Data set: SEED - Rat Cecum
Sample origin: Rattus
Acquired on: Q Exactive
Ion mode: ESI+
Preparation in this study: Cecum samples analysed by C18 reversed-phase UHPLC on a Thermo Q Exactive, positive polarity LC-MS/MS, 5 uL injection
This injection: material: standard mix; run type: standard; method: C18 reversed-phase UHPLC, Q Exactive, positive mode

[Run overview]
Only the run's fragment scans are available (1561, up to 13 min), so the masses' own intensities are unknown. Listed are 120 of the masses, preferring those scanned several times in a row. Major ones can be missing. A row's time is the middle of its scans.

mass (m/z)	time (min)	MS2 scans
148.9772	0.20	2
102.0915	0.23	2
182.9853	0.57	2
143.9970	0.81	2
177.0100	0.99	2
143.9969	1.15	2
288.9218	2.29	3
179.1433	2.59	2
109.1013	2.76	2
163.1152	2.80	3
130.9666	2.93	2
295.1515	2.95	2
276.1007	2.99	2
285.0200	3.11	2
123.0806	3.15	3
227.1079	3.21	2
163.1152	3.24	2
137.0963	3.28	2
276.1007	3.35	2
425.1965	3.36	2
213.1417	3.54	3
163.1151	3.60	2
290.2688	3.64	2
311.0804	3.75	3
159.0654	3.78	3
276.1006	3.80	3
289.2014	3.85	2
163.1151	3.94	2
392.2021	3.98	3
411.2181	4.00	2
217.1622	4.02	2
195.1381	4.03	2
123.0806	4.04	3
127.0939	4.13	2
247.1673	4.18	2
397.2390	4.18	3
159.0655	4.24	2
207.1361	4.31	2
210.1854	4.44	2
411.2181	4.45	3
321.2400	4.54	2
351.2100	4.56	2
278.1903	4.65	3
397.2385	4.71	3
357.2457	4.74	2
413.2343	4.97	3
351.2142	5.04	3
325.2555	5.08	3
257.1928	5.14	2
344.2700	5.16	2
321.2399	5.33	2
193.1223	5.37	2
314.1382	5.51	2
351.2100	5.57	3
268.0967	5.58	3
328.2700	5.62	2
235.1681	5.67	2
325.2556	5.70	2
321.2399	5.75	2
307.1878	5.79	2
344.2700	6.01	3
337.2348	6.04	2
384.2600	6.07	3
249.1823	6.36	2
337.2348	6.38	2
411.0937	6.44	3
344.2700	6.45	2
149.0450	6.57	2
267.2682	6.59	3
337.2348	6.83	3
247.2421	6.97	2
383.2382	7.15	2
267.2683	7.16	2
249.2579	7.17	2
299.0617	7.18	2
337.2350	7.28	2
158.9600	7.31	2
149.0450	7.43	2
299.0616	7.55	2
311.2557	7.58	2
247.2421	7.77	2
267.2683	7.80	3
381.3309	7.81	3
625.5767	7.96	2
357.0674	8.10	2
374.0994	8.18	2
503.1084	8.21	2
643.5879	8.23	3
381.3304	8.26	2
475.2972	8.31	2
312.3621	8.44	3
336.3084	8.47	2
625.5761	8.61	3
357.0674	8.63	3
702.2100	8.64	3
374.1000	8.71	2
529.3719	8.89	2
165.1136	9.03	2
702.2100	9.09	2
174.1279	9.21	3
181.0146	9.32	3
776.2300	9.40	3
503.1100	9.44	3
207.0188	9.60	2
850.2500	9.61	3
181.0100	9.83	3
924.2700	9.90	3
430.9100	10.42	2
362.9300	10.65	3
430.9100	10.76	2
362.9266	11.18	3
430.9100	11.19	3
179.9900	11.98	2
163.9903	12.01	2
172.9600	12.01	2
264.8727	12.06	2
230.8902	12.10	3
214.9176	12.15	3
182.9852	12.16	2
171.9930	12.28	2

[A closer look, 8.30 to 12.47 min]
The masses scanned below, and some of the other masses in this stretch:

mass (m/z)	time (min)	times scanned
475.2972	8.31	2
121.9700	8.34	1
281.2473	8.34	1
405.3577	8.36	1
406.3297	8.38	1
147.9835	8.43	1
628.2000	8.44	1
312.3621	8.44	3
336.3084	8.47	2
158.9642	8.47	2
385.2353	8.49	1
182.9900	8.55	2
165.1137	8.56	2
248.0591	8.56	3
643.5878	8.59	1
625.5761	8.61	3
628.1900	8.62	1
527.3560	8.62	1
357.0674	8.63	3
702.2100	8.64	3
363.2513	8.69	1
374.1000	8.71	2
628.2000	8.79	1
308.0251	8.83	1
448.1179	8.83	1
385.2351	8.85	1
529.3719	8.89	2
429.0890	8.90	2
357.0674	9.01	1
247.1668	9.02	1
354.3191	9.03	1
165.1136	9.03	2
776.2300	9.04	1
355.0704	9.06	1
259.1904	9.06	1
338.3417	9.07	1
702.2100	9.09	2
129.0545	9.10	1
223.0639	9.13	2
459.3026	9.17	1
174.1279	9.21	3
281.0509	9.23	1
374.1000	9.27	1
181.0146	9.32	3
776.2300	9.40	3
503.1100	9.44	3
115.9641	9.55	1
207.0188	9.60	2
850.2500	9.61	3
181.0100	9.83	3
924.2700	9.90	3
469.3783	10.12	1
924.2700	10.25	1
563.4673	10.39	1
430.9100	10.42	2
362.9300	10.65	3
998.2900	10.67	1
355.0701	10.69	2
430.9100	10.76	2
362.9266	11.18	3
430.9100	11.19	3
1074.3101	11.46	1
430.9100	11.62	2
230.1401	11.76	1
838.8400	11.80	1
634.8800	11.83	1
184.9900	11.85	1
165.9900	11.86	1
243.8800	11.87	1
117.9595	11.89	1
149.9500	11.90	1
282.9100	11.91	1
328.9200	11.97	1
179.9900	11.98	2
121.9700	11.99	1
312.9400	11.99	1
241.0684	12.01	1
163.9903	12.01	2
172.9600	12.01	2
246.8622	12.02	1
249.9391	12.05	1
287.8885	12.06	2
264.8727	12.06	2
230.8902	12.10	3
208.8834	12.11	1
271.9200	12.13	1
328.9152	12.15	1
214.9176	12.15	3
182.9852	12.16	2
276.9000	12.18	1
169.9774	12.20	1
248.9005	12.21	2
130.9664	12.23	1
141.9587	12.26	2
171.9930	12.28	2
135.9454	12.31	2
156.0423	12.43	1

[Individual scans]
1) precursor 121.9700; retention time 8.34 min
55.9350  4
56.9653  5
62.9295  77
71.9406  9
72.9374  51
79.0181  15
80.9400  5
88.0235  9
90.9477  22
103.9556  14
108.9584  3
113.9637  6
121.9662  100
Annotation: Likely inorganic or metal-containing ion.

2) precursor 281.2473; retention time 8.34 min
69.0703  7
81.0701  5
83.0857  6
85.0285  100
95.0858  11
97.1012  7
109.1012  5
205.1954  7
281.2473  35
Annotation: C18H33O2+; most likely C18H32O2 as [M+H]+. No structure assigned.
Structure candidates for C18H32O2 [M+H]+, most likely first:
- CCCCCCCCCCCCC1CC(=O)C=C(C)O1 (in silico) 0.13
- 5,5-dihexylcyclohexane-1,3-dione, CCCCCCC1(CCCCCC)CC(=O)CC(=O)C1 0.07
- not listed 0.80
Peak formulas, by exact mass:
- 281.2473: C18H33O2+ (precursor)
- 205.1954: C15H25+
- 109.1012: C8H13+
- 97.1012: C7H13+
- 95.0858: C7H11+
- 85.0285: C4H5O2+
- 83.0857: C6H11+
- 81.0701: C6H9+
- 69.0703: C5H9+

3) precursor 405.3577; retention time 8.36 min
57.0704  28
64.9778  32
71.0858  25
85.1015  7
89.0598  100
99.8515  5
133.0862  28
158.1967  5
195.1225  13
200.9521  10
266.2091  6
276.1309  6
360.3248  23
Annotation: [M+H]+ of C23H48O5; a weak lead is 2-[2-[2-(2-pentadecoxyethoxy)ethoxy]ethoxy]ethanol, CCCCCCCCCCCCCCCOCCOCCOCCOCCO or something close to it.
Peak formulas, by exact mass:
- 195.1225: C8H19O5+
- 85.1015: C6H13+
- 71.0858: C5H11+
- 57.0704: C4H9+

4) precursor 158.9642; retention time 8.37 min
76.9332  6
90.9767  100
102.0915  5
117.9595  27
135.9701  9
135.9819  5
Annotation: Likely salt cluster ion.

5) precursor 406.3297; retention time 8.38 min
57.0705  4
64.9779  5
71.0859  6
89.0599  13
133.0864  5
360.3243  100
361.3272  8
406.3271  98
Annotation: Ion formula probably C23H45NNaO3+. A better scan would help confirm this.
Structure candidates for C23H45NO3 [M+Na]+, most likely first:
- Serinolamide A, CCCCCCCCCCCCCC=CCCC(=O)N(C)C(CO)COC 0.13
- 11-(dodecanoylamino)undecanoic acid, CCCCCCCCCCCC(=O)NCCCCCCCCCCC(=O)O 0.04
- not listed 0.83
Peak formulas, by exact mass:
- 406.3271: C23H45NNaO3+ (precursor)
- 360.3243: C22H43NNaO+
- 71.0859: C5H11+
- 57.0705: C4H9+

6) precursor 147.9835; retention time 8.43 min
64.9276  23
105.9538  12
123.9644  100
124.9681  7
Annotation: Likely inorganic or metal-containing ion.

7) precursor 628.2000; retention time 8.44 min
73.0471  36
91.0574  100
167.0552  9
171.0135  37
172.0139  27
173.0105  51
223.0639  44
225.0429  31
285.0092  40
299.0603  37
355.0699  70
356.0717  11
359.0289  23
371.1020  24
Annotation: Likely siloxane background ion.

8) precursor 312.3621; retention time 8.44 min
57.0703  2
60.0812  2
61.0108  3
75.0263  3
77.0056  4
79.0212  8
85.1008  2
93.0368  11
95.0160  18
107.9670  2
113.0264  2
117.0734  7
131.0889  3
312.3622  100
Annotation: Small ions: 85.1008 C6H13+, 60.0812 C3H10N+, 57.0703 C4H9+. No confident formula. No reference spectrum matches.

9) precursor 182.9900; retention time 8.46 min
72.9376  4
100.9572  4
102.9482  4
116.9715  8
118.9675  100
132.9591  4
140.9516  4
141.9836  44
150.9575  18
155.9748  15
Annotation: Likely inorganic or metal-containing ion.

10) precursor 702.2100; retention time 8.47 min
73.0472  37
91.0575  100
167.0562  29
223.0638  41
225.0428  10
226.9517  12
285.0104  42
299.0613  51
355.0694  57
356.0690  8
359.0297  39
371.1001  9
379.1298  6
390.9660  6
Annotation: Likely siloxane background ion.

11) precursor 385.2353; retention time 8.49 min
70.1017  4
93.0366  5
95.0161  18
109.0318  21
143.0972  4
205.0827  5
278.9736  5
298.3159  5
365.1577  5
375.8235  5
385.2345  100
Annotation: Ion formula probably C22H34NaO4+. A better scan would help confirm this.

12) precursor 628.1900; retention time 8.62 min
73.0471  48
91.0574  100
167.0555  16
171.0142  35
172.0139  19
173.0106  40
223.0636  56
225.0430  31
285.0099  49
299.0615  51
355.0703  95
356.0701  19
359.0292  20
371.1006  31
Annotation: Likely siloxane background ion.

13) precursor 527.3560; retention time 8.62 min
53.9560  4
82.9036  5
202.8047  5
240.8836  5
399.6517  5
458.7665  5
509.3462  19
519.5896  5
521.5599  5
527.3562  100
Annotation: Losses from the precursor: H2O to 509.3462. Candidate ion formulas, none certain: C29H51O8+ 0.21. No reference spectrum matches.

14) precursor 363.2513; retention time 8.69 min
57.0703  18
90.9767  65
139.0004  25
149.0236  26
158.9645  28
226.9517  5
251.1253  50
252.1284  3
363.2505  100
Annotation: Ion formula C20H36NaO4+; adduct and structure open.

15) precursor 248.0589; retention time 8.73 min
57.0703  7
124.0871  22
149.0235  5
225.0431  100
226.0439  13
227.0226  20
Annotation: Likely siloxane background ion.

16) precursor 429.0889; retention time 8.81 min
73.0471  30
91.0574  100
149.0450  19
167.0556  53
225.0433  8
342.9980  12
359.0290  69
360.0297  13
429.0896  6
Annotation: Likely siloxane background ion.

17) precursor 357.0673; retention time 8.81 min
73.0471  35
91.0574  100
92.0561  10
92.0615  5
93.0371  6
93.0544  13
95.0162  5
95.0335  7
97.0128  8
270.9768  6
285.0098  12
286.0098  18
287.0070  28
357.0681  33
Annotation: Small ions: 93.0544 C3H9O3+. No confident formula. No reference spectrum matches.

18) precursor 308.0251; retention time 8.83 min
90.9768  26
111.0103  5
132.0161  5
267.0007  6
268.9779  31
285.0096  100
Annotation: Likely siloxane background ion.

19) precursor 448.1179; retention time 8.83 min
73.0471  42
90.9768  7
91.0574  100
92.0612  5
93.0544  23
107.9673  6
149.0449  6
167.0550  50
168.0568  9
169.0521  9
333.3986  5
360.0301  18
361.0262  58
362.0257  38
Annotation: Likely metal adduct ion.

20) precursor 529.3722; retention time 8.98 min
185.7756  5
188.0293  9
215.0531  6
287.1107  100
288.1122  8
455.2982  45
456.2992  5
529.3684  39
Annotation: Ion formula probably C27H54NaO8+.
Peak formulas, by exact mass:
- 529.3684: C27H54NaO8+ (precursor)
- 455.2982: C23H44NaO7+
- 287.1107: C11H20NaO7+
- 215.0531: C7H12NaO6+

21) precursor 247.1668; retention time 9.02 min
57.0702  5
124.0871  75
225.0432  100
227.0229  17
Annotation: Ion formula probably C12H19N6+. Another ion of the same compound would help confirm this. Much of the strong signal is not assigned to this ion.

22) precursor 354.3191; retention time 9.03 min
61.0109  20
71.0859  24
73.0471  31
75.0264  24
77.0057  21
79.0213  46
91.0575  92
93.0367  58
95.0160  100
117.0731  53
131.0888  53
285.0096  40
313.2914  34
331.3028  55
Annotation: Small ions: 71.0859 C5H11+. No confident formula. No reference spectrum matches.

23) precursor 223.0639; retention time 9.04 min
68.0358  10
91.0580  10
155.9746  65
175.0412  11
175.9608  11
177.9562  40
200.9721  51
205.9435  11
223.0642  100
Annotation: Likely metal adduct ion.

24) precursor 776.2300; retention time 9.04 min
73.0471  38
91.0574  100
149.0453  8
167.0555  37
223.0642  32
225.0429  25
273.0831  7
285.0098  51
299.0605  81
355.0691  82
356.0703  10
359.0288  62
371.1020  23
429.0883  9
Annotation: Likely siloxane background ion.

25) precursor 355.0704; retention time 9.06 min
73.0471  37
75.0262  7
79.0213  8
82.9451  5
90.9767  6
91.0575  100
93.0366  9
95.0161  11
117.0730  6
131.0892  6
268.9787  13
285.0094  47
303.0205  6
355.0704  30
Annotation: Likely siloxane background ion.

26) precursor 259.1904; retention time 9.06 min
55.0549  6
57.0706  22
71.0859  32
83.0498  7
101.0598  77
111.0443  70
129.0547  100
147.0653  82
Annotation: Likely Mono(2-ethylhexyl) adipate, CCCCC(CC)COC(=O)CCCCC(=O)O or a close isomer (C14H26O4, [M+H]+).
Structure candidates for C14H26O4 [M+H]+, most likely first:
- Mono(2-ethylhexyl) adipate, CCCCC(CC)COC(=O)CCCCC(=O)O 0.40
- Diisobutyl adipate, CC(C)COC(=O)CCCCC(=O)OCC(C)C 0.04
- not listed 0.56
Peak formulas, by exact mass:
- 147.0653: C6H11O4+
- 129.0547: C6H9O3+
- 111.0443: C6H7O2+
- 101.0598: C5H9O2+
- 83.0498: C5H7O+
- 71.0859: C5H11+
- 57.0706: C4H9+
- 55.0549: C4H7+

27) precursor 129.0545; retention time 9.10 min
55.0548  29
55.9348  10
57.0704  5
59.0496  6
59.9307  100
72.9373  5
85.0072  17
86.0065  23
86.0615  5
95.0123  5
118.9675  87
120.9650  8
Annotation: Ion formula probably C6H9O3+. May be an in-source fragment. Much of the strong signal is not assigned to this ion.

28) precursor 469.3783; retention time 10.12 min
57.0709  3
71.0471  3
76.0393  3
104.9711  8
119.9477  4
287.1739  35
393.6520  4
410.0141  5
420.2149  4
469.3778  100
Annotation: [M+Na]+ of C26H55O3P; a weak lead is ditridecyl hydrogen phosphite, CCCCCCCCCCCCCOP(O)OCCCCCCCCCCCCC or something close to it.
Peak formulas, by exact mass:
- 469.3778: C26H55NaO3P+ (precursor)
- 287.1739: C13H29NaO3P+
- 104.9711: H3NaO3P+
- 57.0709: C4H9+

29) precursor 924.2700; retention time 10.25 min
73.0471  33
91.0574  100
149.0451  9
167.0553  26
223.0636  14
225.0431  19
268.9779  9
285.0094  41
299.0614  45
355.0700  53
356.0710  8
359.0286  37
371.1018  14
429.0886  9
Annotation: Likely siloxane background ion.

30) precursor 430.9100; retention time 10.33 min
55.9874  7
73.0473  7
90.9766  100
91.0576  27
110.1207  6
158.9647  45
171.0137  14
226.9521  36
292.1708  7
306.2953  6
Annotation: Likely salt cluster ion.

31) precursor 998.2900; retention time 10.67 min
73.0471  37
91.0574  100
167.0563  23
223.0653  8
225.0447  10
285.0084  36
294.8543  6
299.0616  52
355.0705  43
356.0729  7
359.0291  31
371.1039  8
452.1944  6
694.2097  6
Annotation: Likely siloxane background ion.

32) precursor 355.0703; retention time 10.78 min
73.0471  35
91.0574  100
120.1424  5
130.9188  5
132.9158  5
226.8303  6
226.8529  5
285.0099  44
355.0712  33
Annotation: Likely siloxane background ion.

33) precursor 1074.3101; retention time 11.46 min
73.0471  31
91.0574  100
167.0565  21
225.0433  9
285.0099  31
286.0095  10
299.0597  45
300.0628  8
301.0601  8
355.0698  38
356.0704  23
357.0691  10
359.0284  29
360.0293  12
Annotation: Likely siloxane background ion.

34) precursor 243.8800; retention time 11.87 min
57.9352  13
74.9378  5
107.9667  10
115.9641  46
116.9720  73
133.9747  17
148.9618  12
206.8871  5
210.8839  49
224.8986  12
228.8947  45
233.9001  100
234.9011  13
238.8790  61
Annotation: Likely inorganic or metal-containing ion.

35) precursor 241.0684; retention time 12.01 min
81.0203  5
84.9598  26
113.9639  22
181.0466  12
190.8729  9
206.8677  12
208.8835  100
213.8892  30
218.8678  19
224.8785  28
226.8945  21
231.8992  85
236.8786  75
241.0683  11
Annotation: Ion formula C9H14NaO6+; adduct and structure open. Much of the strong signal is not assigned to this ion.

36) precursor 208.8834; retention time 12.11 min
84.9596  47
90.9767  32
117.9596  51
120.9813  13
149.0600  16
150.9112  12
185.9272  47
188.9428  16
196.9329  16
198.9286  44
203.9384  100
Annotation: Likely inorganic or metal-containing ion.

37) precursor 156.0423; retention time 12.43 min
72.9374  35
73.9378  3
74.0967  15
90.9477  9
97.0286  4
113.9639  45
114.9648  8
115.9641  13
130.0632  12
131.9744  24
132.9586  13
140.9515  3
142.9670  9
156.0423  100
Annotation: Small ions: 97.0286 C5H5O2+. No confident formula. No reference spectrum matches.

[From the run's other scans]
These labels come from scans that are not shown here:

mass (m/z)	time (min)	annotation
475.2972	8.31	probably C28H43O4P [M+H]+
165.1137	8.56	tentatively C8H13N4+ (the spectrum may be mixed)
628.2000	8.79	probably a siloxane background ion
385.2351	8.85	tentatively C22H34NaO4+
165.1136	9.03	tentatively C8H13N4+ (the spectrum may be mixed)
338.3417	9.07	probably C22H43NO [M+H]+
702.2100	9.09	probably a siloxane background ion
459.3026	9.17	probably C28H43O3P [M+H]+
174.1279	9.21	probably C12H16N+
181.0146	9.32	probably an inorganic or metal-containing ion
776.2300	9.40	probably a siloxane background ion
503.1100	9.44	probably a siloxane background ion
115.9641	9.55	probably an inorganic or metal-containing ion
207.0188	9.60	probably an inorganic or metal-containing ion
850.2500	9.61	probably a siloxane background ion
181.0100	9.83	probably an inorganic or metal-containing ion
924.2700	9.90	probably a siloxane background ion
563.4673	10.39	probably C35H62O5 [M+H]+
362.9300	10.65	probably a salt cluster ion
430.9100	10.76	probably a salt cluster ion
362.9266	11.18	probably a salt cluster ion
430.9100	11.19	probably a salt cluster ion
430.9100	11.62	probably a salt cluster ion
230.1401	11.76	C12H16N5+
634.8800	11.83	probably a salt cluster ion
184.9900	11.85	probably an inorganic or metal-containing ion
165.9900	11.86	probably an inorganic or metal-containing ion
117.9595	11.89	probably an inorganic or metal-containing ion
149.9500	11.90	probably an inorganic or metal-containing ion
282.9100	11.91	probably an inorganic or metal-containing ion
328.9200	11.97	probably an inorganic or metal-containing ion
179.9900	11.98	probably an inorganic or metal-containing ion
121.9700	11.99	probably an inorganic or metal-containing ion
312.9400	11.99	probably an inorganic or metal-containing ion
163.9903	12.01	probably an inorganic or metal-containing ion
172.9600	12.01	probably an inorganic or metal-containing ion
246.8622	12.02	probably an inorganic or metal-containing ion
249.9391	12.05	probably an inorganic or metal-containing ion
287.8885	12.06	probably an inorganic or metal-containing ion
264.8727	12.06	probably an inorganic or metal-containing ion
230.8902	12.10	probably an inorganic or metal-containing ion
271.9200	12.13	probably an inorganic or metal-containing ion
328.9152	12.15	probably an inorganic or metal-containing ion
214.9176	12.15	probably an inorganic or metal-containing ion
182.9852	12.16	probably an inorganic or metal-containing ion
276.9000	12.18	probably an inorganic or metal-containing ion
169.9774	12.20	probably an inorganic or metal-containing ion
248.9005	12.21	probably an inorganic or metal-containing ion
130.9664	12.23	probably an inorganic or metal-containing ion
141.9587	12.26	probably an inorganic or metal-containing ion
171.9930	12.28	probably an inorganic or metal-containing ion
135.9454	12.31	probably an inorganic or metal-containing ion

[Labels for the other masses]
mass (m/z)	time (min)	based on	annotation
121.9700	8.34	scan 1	probably an inorganic or metal-containing ion
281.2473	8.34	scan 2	probably C18H32O2 [M+H]+
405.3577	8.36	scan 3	tentatively 2-[2-[2-(2-pentadecoxyethoxy)ethoxy]ethoxy]ethanol or an isomer, C23H48O5 [M+H]+, usually a lab contaminant
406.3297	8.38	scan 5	tentatively C23H45NNaO3+
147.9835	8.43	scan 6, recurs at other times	probably an inorganic or metal-containing ion (perhaps background, or a peak's tail)
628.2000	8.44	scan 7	probably a siloxane background ion
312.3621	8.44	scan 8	no label
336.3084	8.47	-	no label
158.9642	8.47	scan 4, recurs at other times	probably a salt cluster ion (perhaps background, or a peak's tail)
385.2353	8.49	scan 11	tentatively C22H34NaO4+
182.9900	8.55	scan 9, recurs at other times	probably an inorganic or metal-containing ion (perhaps background, or a peak's tail)
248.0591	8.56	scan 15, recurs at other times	probably a siloxane background ion (perhaps background, or a peak's tail)
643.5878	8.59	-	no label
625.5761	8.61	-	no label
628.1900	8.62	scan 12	probably a siloxane background ion
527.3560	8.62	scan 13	no label
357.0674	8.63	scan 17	no label
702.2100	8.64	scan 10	probably a siloxane background ion
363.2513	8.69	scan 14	probably C20H36NaO4+
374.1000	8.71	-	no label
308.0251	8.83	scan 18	probably a siloxane background ion
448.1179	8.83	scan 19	probably a metal adduct ion
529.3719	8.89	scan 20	tentatively C27H54NaO8+
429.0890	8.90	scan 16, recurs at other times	probably a siloxane background ion (perhaps background, or a peak's tail)
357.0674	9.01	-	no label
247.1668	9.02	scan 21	tentatively C12H19N6+ (the spectrum may be mixed)
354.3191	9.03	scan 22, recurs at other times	no label (perhaps background, or a peak's tail)
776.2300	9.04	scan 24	probably a siloxane background ion
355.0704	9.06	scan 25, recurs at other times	probably a siloxane background ion (perhaps background, or a peak's tail)
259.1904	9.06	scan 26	likely Mono(2-ethylhexyl) adipate or an isomer, C14H26O4 [M+H]+, usually a lab contaminant
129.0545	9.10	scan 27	tentatively C6H9O3+ (the spectrum may be mixed)
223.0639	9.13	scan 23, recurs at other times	probably a metal adduct ion (perhaps background, or a peak's tail)
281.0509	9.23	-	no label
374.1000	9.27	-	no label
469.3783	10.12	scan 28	tentatively ditridecyl hydrogen phosphite or an isomer, C26H55O3P [M+Na]+, usually a lab contaminant
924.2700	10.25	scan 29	probably a siloxane background ion
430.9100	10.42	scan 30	probably a salt cluster ion
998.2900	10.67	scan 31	probably a siloxane background ion
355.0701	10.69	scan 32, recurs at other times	probably a siloxane background ion (perhaps background, or a peak's tail)
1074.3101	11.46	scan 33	probably a siloxane background ion
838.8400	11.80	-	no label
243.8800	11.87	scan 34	probably an inorganic or metal-containing ion
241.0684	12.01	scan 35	probably C9H14NaO6+ (the spectrum may be mixed)
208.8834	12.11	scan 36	probably an inorganic or metal-containing ion
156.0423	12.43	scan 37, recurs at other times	no label (perhaps background, or a peak's tail)